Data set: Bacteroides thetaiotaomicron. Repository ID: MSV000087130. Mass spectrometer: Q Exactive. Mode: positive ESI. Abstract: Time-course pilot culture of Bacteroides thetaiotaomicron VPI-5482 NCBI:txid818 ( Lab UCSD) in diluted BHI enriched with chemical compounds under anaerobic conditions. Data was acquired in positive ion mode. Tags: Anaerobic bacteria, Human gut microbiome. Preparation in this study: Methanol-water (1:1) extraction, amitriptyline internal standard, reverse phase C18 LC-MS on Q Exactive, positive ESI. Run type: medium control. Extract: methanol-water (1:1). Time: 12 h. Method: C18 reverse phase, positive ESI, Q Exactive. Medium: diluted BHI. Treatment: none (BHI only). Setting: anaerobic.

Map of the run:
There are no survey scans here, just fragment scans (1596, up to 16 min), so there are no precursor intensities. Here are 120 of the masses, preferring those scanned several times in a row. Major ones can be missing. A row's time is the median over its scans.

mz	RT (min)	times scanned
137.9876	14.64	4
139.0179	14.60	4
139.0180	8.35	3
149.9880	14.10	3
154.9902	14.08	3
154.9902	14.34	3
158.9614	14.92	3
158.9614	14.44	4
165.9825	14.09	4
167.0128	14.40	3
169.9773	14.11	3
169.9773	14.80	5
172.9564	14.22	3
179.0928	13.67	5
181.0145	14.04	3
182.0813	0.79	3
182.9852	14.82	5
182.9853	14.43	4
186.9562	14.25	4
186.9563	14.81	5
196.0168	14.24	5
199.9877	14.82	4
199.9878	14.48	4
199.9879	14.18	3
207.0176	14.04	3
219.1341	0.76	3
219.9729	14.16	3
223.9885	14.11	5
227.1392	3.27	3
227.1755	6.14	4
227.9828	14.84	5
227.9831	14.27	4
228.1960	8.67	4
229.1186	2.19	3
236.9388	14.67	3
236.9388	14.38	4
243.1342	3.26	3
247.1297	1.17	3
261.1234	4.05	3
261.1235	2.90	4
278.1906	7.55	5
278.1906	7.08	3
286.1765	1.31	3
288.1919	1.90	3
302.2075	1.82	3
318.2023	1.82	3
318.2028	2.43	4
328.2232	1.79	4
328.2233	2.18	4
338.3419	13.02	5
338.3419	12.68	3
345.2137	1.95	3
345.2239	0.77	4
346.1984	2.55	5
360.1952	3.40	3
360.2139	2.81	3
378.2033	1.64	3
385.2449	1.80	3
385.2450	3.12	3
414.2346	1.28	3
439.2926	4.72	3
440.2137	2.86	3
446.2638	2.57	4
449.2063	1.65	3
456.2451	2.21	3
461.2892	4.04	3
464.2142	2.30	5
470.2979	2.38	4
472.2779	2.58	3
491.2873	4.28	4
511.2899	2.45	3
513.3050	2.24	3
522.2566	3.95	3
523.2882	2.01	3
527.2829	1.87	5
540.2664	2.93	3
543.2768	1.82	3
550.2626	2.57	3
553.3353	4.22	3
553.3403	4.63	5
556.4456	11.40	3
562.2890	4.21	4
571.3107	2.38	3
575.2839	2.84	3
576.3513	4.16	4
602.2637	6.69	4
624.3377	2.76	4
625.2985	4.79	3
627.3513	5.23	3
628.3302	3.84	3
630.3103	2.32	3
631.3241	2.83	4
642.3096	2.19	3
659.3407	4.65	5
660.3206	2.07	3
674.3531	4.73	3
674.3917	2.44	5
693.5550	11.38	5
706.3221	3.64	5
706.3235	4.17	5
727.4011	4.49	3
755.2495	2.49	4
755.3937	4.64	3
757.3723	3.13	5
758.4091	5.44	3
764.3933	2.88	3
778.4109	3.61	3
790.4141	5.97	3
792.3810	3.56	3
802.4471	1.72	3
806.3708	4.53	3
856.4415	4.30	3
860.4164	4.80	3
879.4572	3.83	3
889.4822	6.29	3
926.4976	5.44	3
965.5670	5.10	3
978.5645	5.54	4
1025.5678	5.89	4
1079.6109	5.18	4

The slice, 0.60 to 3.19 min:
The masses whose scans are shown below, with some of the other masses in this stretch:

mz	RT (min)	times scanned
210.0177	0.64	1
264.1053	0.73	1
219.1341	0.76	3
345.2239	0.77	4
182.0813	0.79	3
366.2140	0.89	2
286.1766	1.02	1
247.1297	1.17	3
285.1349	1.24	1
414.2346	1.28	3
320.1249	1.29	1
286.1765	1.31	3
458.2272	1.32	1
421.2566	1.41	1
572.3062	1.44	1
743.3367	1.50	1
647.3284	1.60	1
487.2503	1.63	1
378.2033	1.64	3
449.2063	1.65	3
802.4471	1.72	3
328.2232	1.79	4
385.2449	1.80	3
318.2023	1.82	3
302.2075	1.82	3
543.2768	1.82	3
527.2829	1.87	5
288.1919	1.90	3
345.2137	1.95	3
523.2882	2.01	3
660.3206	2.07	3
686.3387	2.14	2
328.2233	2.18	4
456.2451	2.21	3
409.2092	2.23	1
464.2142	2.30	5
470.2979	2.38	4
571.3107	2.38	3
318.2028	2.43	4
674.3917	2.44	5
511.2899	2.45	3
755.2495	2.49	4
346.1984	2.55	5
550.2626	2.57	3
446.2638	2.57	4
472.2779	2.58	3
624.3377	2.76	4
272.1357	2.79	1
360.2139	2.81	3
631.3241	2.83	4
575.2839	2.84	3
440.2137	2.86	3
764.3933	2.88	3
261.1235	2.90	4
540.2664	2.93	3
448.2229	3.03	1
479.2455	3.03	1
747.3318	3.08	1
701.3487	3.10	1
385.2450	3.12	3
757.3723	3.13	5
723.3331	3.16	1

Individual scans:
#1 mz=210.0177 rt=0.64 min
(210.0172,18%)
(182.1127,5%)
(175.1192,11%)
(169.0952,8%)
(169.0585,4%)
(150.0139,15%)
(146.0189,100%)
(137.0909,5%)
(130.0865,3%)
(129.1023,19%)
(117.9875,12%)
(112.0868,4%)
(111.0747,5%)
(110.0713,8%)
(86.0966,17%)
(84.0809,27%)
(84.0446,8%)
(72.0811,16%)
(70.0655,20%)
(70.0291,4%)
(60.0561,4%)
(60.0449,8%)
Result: By mass alone: 84.0446 C4H6NO+, 70.0655 C4H8N+, 60.0449 C2H6NO+. Often a marker: 70.0655 (proline immonium); isomers are possible.

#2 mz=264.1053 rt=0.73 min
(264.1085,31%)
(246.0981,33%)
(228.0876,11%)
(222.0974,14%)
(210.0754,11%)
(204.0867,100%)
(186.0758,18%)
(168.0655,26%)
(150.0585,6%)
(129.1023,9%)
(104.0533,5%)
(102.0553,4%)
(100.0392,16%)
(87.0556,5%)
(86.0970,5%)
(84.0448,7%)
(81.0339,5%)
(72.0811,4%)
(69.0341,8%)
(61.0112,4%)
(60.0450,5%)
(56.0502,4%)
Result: By mass alone: 129.1023 C6H13N2O+, 100.0392 C4H6NO2+, 86.0970 C5H12N+, 84.0448 C4H6NO+, 69.0341 C4H5O+.

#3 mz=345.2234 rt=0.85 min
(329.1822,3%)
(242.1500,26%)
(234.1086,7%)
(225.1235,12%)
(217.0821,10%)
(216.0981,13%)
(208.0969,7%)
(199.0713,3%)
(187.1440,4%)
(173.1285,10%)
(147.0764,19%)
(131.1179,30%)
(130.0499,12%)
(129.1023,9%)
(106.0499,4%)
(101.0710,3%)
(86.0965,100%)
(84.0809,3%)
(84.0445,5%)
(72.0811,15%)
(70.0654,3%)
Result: C14H29N6O4+; most likely C14H28N6O4 as [M+H]+. No structure assigned. This scan alone may not settle the call.
Annotated peaks: 72.0811 = C4H10N+ | 84.0445 = C4H6NO+ | 86.0965 = C5H12N+ | 129.1023 = C6H13N2O+ | 130.0499 = C5H8NO3+ | 131.1179 = C6H15N2O+ | 147.0764 = C5H11N2O3+ | 173.1285 = C8H17N2O2+ | 208.0969 = C11H14NO3+ | 216.0981 = C8H14N3O4+ | 225.1235 = C11H17N2O3+ | 242.1500 = C11H20N3O3+

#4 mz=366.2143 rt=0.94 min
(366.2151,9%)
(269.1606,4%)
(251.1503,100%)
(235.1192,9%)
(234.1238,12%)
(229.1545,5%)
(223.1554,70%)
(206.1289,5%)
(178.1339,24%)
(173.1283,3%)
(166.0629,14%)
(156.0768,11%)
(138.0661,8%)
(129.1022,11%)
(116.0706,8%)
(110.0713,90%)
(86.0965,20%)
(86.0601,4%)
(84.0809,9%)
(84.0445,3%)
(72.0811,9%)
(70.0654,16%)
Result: C17H28N5O4+; most likely C17H27N5O4 as [M+H]+. No structure assigned. Class: Carboxylic acids and derivatives.
Chance of each structure for C17H27N5O4 [M+H]+: CCC(C)C(NC(=O)C(N)Cc1cnc[nH]1)C(=O)N1CCCC1C(=O)O (17%) | CC(C)CC(NC(=O)C(N)Cc1cnc[nH]1)C(=O)N1CCCC1C(=O)O (16%) | not listed (67%)
Annotated peaks: 70.0654 = C4H8N+ | 72.0811 = C4H10N+ | 84.0809 = C5H10N+ | 86.0601 = C4H8NO+ | 86.0965 = C5H12N+ | 110.0713 = C5H8N3+ | 116.0706 = C5H10NO2+ | 129.1022 = C6H13N2O+ | 138.0661 = C6H8N3O+ | 156.0768 = C6H10N3O2+ | 166.0629 = C9H10O3+• | 178.1339 = C10H16N3+ | 206.1289 = C11H16N3O+ | 223.1554 = C11H19N4O+ | 229.1545 = C11H21N2O3+ | 234.1238 = C12H16N3O2+ | 235.1192 = C11H15N4O2+ | 251.1503 = C12H19N4O2+ | 366.2151 = C17H28N5O4+ precursor

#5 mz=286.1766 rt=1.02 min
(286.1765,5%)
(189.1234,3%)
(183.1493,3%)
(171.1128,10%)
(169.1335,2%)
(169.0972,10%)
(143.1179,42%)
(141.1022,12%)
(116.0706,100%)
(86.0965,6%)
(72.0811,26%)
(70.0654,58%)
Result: Tentatively Ala-Val-Pro, CC(N)C(=O)NC(C(=O)N1CCCC1C(=O)O)C(C)C or a related isomer (C13H23N3O4, [M+H]+).
Annotated peaks: 70.0654 = C4H8N+ | 72.0811 = C4H10N+ | 86.0965 = C5H12N+ | 116.0706 = C5H10NO2+ | 141.1022 = C7H13N2O+ | 143.1179 = C7H15N2O+ | 169.0972 = C8H13N2O2+ | 171.1128 = C8H15N2O2+ | 286.1765 = C13H24N3O4+ precursor

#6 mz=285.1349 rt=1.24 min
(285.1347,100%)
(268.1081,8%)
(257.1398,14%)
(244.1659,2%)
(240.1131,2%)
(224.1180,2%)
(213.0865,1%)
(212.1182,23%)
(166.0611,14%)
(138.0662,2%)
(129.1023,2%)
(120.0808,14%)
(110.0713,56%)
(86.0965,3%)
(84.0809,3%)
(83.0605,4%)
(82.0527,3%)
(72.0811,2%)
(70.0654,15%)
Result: Tentatively CYCLO(-HIS-PHE), O=C1NC(Cc2cnc[nH]2)C(=O)NC1Cc1ccccc1 or a related isomer (C15H16N4O2, [M+H]+).
Annotated peaks: 70.0654 = C4H8N+ | 83.0605 = C4H7N2+ | 84.0809 = C5H10N+ | 86.0965 = C5H12N+ | 110.0713 = C5H8N3+ | 120.0808 = C8H10N+ | 166.0611 = C7H8N3O2+ | 212.1182 = C13H14N3+ | 257.1398 = C14H17N4O+ | 268.1081 = C15H14N3O2+ | 285.1347 = C15H17N4O2+ precursor

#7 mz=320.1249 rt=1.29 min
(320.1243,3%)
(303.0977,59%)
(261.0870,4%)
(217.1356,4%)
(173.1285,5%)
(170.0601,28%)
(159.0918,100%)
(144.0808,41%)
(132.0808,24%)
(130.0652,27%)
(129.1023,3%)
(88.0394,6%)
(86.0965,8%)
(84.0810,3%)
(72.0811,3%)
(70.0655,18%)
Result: [M+H]+ of C15H17N3O5; probably Tryptophyl-Aspartate, NC(Cc1c[nH]c2ccccc12)C(=O)NC(CC(=O)O)C(=O)O or a near isomer. Class: Carboxylic acids and derivatives.
Annotated peaks: 70.0655 = C4H8N+ | 86.0965 = C5H12N+ | 88.0394 = C3H6NO2+ | 130.0652 = C9H8N+ | 132.0808 = C9H10N+ | 144.0808 = C10H10N+ | 159.0918 = C10H11N2+ | 170.0601 = C11H8NO+ | 303.0977 = C15H15N2O5+ | 320.1243 = C15H18N3O5+ precursor

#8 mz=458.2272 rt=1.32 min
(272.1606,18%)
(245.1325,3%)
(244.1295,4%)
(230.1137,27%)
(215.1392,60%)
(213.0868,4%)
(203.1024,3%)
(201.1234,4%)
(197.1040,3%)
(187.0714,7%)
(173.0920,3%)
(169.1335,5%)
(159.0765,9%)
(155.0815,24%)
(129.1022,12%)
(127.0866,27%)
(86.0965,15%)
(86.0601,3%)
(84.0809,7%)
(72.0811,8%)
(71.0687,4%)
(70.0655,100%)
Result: By mass alone: 159.0765 C6H11N2O3+, 155.0815 C7H11N2O2+, 129.1022 C6H13N2O+, 127.0866 C6H11N2O+, 86.0965 C5H12N+, 84.0809 C5H10N+, 72.0811 C4H10N+, 70.0655 C4H8N+. Often a marker: 70.0655 (proline immonium); isomers are possible.

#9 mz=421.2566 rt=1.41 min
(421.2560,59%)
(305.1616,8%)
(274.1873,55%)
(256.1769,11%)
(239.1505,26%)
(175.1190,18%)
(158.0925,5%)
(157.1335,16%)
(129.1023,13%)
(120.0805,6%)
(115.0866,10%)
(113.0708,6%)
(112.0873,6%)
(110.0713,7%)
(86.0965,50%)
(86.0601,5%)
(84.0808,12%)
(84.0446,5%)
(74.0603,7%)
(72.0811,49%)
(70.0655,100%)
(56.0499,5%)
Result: C20H33N6O4+; most likely C20H32N6O4 as [M+H]+. No structure assigned.
Chance of each structure for C20H32N6O4 [M+H]+: Val-Arg-Phe, CC(C)C(N)C(=O)NC(CCCN=C(N)N)C(=O)NC(Cc1ccccc1)C(=O)O (48%) | not listed (52%)
Annotated peaks: 56.0499 = C3H6N+ | 70.0655 = C4H8N+ | 72.0811 = C4H10N+ | 74.0603 = C3H8NO+ | 84.0446 = C4H6NO+ | 84.0808 = C5H10N+ | 86.0601 = C4H8NO+ | 86.0965 = C5H12N+ | 110.0713 = C5H8N3+ | 112.0873 = C5H10N3+ | 113.0708 = C5H9N2O+ | 115.0866 = C5H11N2O+ | 120.0805 = C8H10N+ | 129.1023 = C6H13N2O+ | 157.1335 = C8H17N2O+ | 158.0925 = C6H12N3O2+ | 175.1190 = C6H15N4O2+ | 239.1505 = C11H19N4O2+ | 256.1769 = C11H22N5O2+ | 274.1873 = C11H24N5O3+ | 305.1616 = C15H21N4O3+ | 421.2560 = C20H33N6O4+ precursor

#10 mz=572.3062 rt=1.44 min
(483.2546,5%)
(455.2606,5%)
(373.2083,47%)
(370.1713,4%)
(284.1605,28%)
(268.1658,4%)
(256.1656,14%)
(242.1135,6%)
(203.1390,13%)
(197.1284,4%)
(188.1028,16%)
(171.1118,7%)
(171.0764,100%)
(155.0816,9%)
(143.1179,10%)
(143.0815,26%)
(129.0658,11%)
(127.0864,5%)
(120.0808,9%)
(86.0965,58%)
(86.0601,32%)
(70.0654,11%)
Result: Ion formula probably C24H42N7O9+. This ion alone may not settle the call.
Annotated peaks: 70.0654 = C4H8N+ | 86.0601 = C4H8NO+ | 86.0965 = C5H12N+ | 120.0808 = C8H10N+ | 127.0864 = C6H11N2O+ | 129.0658 = C5H9N2O2+ | 143.0815 = C6H11N2O2+ | 143.1179 = C7H15N2O+ | 155.0816 = C7H11N2O2+ | 171.0764 = C7H11N2O3+ | 188.1028 = C7H14N3O3+ | 197.1284 = C10H17N2O2+ | 203.1390 = C9H19N2O3+ | 242.1135 = C10H16N3O4+ | 256.1656 = C12H22N3O3+ | 284.1605 = C13H22N3O4+ | 370.1713 = C15H24N5O6+ | 373.2083 = C16H29N4O6+ | 455.2606 = C20H35N6O6+ | 483.2546 = C21H35N6O7+

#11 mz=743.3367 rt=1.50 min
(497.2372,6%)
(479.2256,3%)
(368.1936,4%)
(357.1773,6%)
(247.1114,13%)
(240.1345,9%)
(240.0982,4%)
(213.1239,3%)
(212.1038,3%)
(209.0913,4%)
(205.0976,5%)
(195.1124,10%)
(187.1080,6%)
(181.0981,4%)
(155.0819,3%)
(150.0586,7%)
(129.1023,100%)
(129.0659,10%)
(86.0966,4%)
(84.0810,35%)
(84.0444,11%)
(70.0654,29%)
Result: C31H51N8O11S+; most likely C31H50N8O11S as [M+H]+. No structure assigned.
Chance of each structure for C31H50N8O11S [M+H]+: CSCCC(NC(=O)C1CCCN1C(=O)C(CCC(=O)O)NC(=O)C(CCCCN)NC(=O)C(CCC(N)=O)NC(=O)C1CCC(=O)N1)C(=O)O (in silico) (17%) | not listed (83%)
Annotated peaks: 70.0654 = C4H8N+ | 84.0444 = C4H6NO+ | 84.0810 = C5H10N+ | 129.0659 = C5H9N2O2+ | 129.1023 = C6H13N2O+ | 150.0586 = C5H12NO2S+ | 187.1080 = C8H15N2O3+ | 195.1124 = C10H15N2O2+ | 240.1345 = C11H18N3O3+

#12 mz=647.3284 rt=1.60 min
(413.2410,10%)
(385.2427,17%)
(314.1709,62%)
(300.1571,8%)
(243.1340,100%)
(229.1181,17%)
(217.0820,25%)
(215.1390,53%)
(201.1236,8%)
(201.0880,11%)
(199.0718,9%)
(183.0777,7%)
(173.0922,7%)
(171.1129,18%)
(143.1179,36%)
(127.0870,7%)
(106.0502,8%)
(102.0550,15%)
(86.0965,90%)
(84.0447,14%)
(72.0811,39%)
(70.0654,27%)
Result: C27H47N6O12+; most likely C27H46N6O12 as [M+H]+. No structure assigned. This scan alone may not settle the call.
Annotated peaks: 70.0654 = C4H8N+ | 72.0811 = C4H10N+ | 84.0447 = C4H6NO+ | 86.0965 = C5H12N+ | 102.0550 = C4H8NO2+ | 106.0502 = C3H8NO3+ | 127.0870 = C6H11N2O+ | 143.1179 = C7H15N2O+ | 171.1129 = C8H15N2O2+ | 173.0922 = C7H13N2O3+ | 201.1236 = C9H17N2O3+ | 215.1390 = C10H19N2O3+ | 217.0820 = C8H13N2O5+ | 229.1181 = C10H17N2O4+ | 243.1340 = C11H19N2O4+ | 314.1709 = C14H24N3O5+ | 385.2427 = C17H37O9+

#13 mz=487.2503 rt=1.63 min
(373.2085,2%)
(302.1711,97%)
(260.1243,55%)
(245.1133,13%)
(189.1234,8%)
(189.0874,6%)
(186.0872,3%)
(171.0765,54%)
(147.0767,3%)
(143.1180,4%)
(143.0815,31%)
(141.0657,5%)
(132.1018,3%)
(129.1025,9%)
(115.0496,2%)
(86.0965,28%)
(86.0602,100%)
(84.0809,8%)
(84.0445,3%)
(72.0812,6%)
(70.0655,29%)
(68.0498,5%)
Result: By mass alone: 171.0765 C7H11N2O3+, 143.0815 C6H11N2O2+, 141.0657 C6H9N2O2+, 129.1025 C6H13N2O+, 86.0965 C5H12N+, 86.0602 C4H8NO+, 84.0809 C5H10N+, 72.0812 C4H10N+, 70.0655 C4H8N+. Often a marker: 86.0965 (leucine or isoleucine immonium), 70.0655 (proline immonium); isomers are possible.

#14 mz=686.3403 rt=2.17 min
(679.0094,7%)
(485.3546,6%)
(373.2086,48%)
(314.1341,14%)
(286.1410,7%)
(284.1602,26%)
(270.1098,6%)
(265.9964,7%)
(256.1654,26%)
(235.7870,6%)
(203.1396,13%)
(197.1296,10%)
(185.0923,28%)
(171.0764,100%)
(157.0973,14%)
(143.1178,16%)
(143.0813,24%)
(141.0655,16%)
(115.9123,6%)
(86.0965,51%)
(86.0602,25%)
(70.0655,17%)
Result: By mass alone: 171.0764 C7H11N2O3+, 157.0973 C7H13N2O2+, 143.1178 C7H15N2O+, 143.0813 C6H11N2O2+, 141.0655 C6H9N2O2+, 86.0965 C5H12N+, 86.0602 C4H8NO+, 70.0655 C4H8N+. Often a marker: 86.0965 (leucine or isoleucine immonium), 70.0655 (proline immonium); isomers are possible.

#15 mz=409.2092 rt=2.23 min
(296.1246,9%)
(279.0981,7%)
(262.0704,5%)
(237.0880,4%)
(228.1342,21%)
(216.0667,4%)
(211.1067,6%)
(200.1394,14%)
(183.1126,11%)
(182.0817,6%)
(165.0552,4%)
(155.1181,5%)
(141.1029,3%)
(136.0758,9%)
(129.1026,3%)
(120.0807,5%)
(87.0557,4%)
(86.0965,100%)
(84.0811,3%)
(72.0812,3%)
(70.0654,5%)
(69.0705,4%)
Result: Tentatively Ile-Asn-Tyr, CCC(C)C(N)C(=O)NC(CC(N)=O)C(=O)NC(Cc1ccc(O)cc1)C(=O)O or a related isomer (C19H28N4O6, [M+H]+). Class: Polypeptides.
Chance of each structure for C19H28N4O6 [M+H]+: Ile-Asn-Tyr, CCC(C)C(N)C(=O)NC(CC(N)=O)C(=O)NC(Cc1ccc(O)cc1)C(=O)O (16%) | Leu-Asn-Tyr, CC(C)CC(N)C(=O)NC(CC(N)=O)C(=O)NC(Cc1ccc(O)cc1)C(=O)O (14%) | not listed (70%)
Annotated peaks: 69.0705 = C5H9+ | 70.0654 = C4H8N+ | 86.0965 = C5H12N+ | 120.0807 = C8H10N+ | 136.0758 = C8H10NO+ | 155.1181 = C8H15N2O+ | 182.0817 = C9H12NO3+ | 183.1126 = C9H15N2O2+ | 200.1394 = C9H18N3O2+ | 228.1342 = C10H18N3O3+ | 237.0880 = C11H13N2O4+ | 262.0704 = C13H12NO5+ | 279.0981 = C13H15N2O5+ | 296.1246 = C13H18N3O5+

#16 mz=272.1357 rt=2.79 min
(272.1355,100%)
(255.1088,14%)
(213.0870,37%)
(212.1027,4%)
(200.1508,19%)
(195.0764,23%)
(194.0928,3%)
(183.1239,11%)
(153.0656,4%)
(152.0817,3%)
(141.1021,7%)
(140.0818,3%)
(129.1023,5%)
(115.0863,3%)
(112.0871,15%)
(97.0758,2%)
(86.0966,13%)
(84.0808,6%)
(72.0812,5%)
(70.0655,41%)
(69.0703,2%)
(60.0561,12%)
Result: Ion formula probably C10H18N5O4+. Class: Carboxylic acids and derivatives.
Annotated peaks: 69.0703 = C5H9+ | 70.0655 = C4H8N+ | 72.0812 = C4H10N+ | 84.0808 = C5H10N+ | 86.0966 = C5H12N+ | 97.0758 = C5H9N2+ | 112.0871 = C5H10N3+ | 115.0863 = C5H11N2O+ | 129.1023 = C6H13N2O+ | 140.0818 = C6H10N3O+ | 141.1021 = C7H13N2O+ | 152.0817 = C7H10N3O+ | 153.0656 = C7H9N2O2+ | 183.1239 = C8H15N4O+ | 194.0928 = C9H12N3O2+ | 195.0764 = C9H11N2O3+ | 200.1508 = C8H18N5O+ | 212.1027 = C9H14N3O3+ | 213.0870 = C9H13N2O4+ | 255.1088 = C10H15N4O4+ | 272.1355 = C10H18N5O4+ precursor

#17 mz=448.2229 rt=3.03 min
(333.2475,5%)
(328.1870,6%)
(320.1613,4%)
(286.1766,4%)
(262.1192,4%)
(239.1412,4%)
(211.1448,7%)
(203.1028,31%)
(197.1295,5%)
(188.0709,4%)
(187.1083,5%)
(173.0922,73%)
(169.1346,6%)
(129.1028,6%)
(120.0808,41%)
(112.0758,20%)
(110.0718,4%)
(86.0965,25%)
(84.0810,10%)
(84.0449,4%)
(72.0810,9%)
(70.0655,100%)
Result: Formula candidates: C26H30N3O4+ 0.60. Top candidate: [M+H]+ of C26H29N3O4. If C26H30N3O4+: assigned product ions: 211.1448 C11H19N2O2+, 203.1028 C8H15N2O4+, 197.1295 C10H17N2O2+, 187.1083 C8H15N2O3+, 173.0922 C7H13N2O3+, 129.1028 C6H13N2O+, 120.0808 C8H10N+, 112.0758 C6H10NO+, 110.0718 C5H8N3+, 86.0965 C5H12N+, 84.0810 C5H10N+, 84.0449 C4H6NO+, 72.0810 C4H10N+, 70.0655 C4H8N+.

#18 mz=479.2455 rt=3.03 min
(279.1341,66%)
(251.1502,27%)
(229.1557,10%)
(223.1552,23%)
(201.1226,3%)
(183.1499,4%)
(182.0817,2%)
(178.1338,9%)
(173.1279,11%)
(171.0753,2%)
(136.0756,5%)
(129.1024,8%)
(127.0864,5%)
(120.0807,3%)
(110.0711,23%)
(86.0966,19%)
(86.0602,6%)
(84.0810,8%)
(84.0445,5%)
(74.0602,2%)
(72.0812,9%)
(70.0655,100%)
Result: By mass alone: 136.0756 C8H10NO+, 129.1024 C6H13N2O+, 110.0711 C5H8N3+, 86.0966 C5H12N+, 86.0602 C4H8NO+, 84.0810 C5H10N+, 84.0445 C4H6NO+, 72.0812 C4H10N+, 70.0655 C4H8N+. Often a marker: 110.0711 (histidine immonium), 86.0966 (leucine or isoleucine immonium), 70.0655 (proline immonium); isomers are possible.

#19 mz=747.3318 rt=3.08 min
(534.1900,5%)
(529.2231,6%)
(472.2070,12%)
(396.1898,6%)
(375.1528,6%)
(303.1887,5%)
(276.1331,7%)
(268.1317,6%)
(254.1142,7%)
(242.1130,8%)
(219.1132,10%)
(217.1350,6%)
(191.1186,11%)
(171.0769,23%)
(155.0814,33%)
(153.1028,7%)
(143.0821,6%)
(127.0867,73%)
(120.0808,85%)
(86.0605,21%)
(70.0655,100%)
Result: By mass alone: 171.0769 C7H11N2O3+, 155.0814 C7H11N2O2+, 153.1028 C8H13N2O+, 143.0821 C6H11N2O2+, 127.0867 C6H11N2O+, 120.0808 C8H10N+, 86.0605 C4H8NO+, 70.0655 C4H8N+. Often a marker: 120.0808 (phenylalanine immonium), 70.0655 (proline immonium); isomers are possible.

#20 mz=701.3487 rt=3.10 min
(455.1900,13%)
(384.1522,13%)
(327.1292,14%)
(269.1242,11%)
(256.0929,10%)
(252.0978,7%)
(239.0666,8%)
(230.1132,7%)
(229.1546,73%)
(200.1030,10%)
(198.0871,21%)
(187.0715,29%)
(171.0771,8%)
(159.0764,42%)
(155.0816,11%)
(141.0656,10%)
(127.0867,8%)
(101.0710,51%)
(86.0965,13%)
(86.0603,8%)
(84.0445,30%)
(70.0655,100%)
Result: Tentatively CC(C)CC(NC(=O)C1CCCN1C(=O)C(C)NC(=O)C(CO)NC(=O)C(CCC(N)=O)NC(=O)C(C)NC(=O)C(N)CC(=O)O)C(=O)O or a related isomer (C29H48N8O12, [M+H]+). Class: Polypeptides.
Annotated peaks: 70.0655 = C4H8N+ | 84.0445 = C4H6NO+ | 86.0603 = C4H8NO+ | 86.0965 = C5H12N+ | 101.0710 = C4H9N2O+ | 127.0867 = C6H11N2O+ | 141.0656 = C6H9N2O2+ | 155.0816 = C7H11N2O2+ | 159.0764 = C6H11N2O3+ | 171.0771 = C7H11N2O3+ | 187.0715 = C7H11N2O4+ | 198.0871 = C8H12N3O3+ | 200.1030 = C8H14N3O3+ | 229.1546 = C11H21N2O3+ | 230.1132 = C9H16N3O4+ | 239.0666 = C10H11N2O5+ | 252.0978 = C11H14N3O4+ | 256.0929 = C10H14N3O5+ | 384.1522 = C15H22N5O7+

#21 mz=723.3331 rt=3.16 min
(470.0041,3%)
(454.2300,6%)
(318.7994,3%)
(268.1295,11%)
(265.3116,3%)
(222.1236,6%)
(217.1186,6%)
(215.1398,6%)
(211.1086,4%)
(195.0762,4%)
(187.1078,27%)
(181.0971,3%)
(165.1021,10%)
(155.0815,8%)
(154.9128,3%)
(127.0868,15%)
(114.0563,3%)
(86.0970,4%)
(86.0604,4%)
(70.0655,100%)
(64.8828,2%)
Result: Elutes with scan 20, and together they fit one molecule, C29H48N8O12, as [M+H]+ there and [M+Na]+ here. Without that clue: By mass alone: 165.1021 C9H13N2O+, 155.0815 C7H11N2O2+, 127.0868 C6H11N2O+, 70.0655 C4H8N+. Often a marker: 70.0655 (proline immonium); isomers are possible.

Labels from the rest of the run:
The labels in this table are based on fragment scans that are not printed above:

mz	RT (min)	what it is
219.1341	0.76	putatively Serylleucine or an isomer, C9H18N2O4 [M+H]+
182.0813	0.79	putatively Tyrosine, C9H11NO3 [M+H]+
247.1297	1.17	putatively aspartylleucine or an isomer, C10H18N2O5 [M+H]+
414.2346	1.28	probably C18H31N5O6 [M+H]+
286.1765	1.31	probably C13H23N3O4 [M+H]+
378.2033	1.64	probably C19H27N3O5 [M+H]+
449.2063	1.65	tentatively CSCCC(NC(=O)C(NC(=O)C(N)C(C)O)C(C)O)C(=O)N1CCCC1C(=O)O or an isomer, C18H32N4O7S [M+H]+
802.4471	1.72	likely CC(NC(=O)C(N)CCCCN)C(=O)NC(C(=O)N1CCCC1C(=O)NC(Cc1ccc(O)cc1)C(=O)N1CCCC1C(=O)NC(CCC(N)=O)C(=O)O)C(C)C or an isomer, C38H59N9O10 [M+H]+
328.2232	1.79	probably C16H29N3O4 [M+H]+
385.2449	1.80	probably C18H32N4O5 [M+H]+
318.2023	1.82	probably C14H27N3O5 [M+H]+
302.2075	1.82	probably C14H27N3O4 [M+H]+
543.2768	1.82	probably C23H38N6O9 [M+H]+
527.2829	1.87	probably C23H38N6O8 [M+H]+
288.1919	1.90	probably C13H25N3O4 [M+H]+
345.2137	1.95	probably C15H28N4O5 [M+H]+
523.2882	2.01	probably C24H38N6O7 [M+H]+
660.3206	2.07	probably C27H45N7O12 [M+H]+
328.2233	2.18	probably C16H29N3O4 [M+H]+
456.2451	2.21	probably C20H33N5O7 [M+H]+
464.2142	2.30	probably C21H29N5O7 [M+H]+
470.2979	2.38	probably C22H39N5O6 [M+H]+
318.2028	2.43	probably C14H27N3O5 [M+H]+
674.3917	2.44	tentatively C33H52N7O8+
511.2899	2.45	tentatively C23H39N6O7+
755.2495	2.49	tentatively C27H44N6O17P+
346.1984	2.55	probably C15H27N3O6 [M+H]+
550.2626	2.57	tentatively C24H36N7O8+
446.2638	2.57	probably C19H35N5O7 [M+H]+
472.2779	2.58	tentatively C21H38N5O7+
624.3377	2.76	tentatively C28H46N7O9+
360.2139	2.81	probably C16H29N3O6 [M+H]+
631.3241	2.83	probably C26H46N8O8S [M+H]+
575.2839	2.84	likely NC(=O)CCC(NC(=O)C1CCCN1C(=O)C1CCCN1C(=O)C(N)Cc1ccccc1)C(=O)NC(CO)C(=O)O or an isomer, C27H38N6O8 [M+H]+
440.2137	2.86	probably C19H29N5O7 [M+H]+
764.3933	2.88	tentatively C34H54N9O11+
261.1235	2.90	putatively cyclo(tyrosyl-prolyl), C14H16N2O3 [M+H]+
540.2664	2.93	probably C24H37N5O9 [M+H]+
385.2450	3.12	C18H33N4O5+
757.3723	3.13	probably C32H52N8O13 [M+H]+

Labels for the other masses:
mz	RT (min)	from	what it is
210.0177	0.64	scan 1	not assigned
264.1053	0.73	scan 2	not assigned
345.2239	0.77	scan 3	probably C14H28N6O4 [M+H]+
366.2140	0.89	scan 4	probably C17H27N5O4 [M+H]+
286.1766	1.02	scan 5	tentatively Ala-Val-Pro or an isomer, C13H23N3O4 [M+H]+
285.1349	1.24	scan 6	tentatively CYCLO(-HIS-PHE) or an isomer, C15H16N4O2 [M+H]+
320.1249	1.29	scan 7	likely Tryptophyl-Aspartate or an isomer, C15H17N3O5 [M+H]+
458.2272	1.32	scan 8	not assigned
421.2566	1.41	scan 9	probably C20H32N6O4 [M+H]+
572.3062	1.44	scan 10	tentatively C24H42N7O9+
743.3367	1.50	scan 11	probably C31H50N8O11S [M+H]+
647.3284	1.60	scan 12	probably C27H46N6O12 [M+H]+
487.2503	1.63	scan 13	not assigned
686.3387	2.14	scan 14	not assigned
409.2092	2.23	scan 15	tentatively Ile-Asn-Tyr or an isomer, C19H28N4O6 [M+H]+
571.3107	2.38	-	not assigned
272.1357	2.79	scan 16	tentatively C10H18N5O4+
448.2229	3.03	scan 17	not assigned
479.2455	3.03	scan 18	not assigned
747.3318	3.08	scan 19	not assigned
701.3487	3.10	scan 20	tentatively CC(C)CC(NC(=O)C1CCCN1C(=O)C(C)NC(=O)C(CO)NC(=O)C(CCC(N)=O)NC(=O)C(C)NC(=O)C(N)CC(=O)O)C(=O)O or an isomer, C29H48N8O12 [M+H]+
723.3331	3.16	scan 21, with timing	probably [M+Na]+ of the molecule that gives 701.3487 (C29H48N8O12)

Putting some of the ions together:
- At 3.10 min, 2 masses probably come from one molecule, tentatively CC(C)CC(NC(=O)C1CCCN1C(=O)C(C)NC(=O)C(CO)NC(=O)C(CCC(N)=O)NC(=O)C(C)NC(=O)C(N)CC(=O)O)C(=O)O or an isomer (C29H48N8O12): 701.3487 [M+H]+ and 723.3331 [M+Na]+.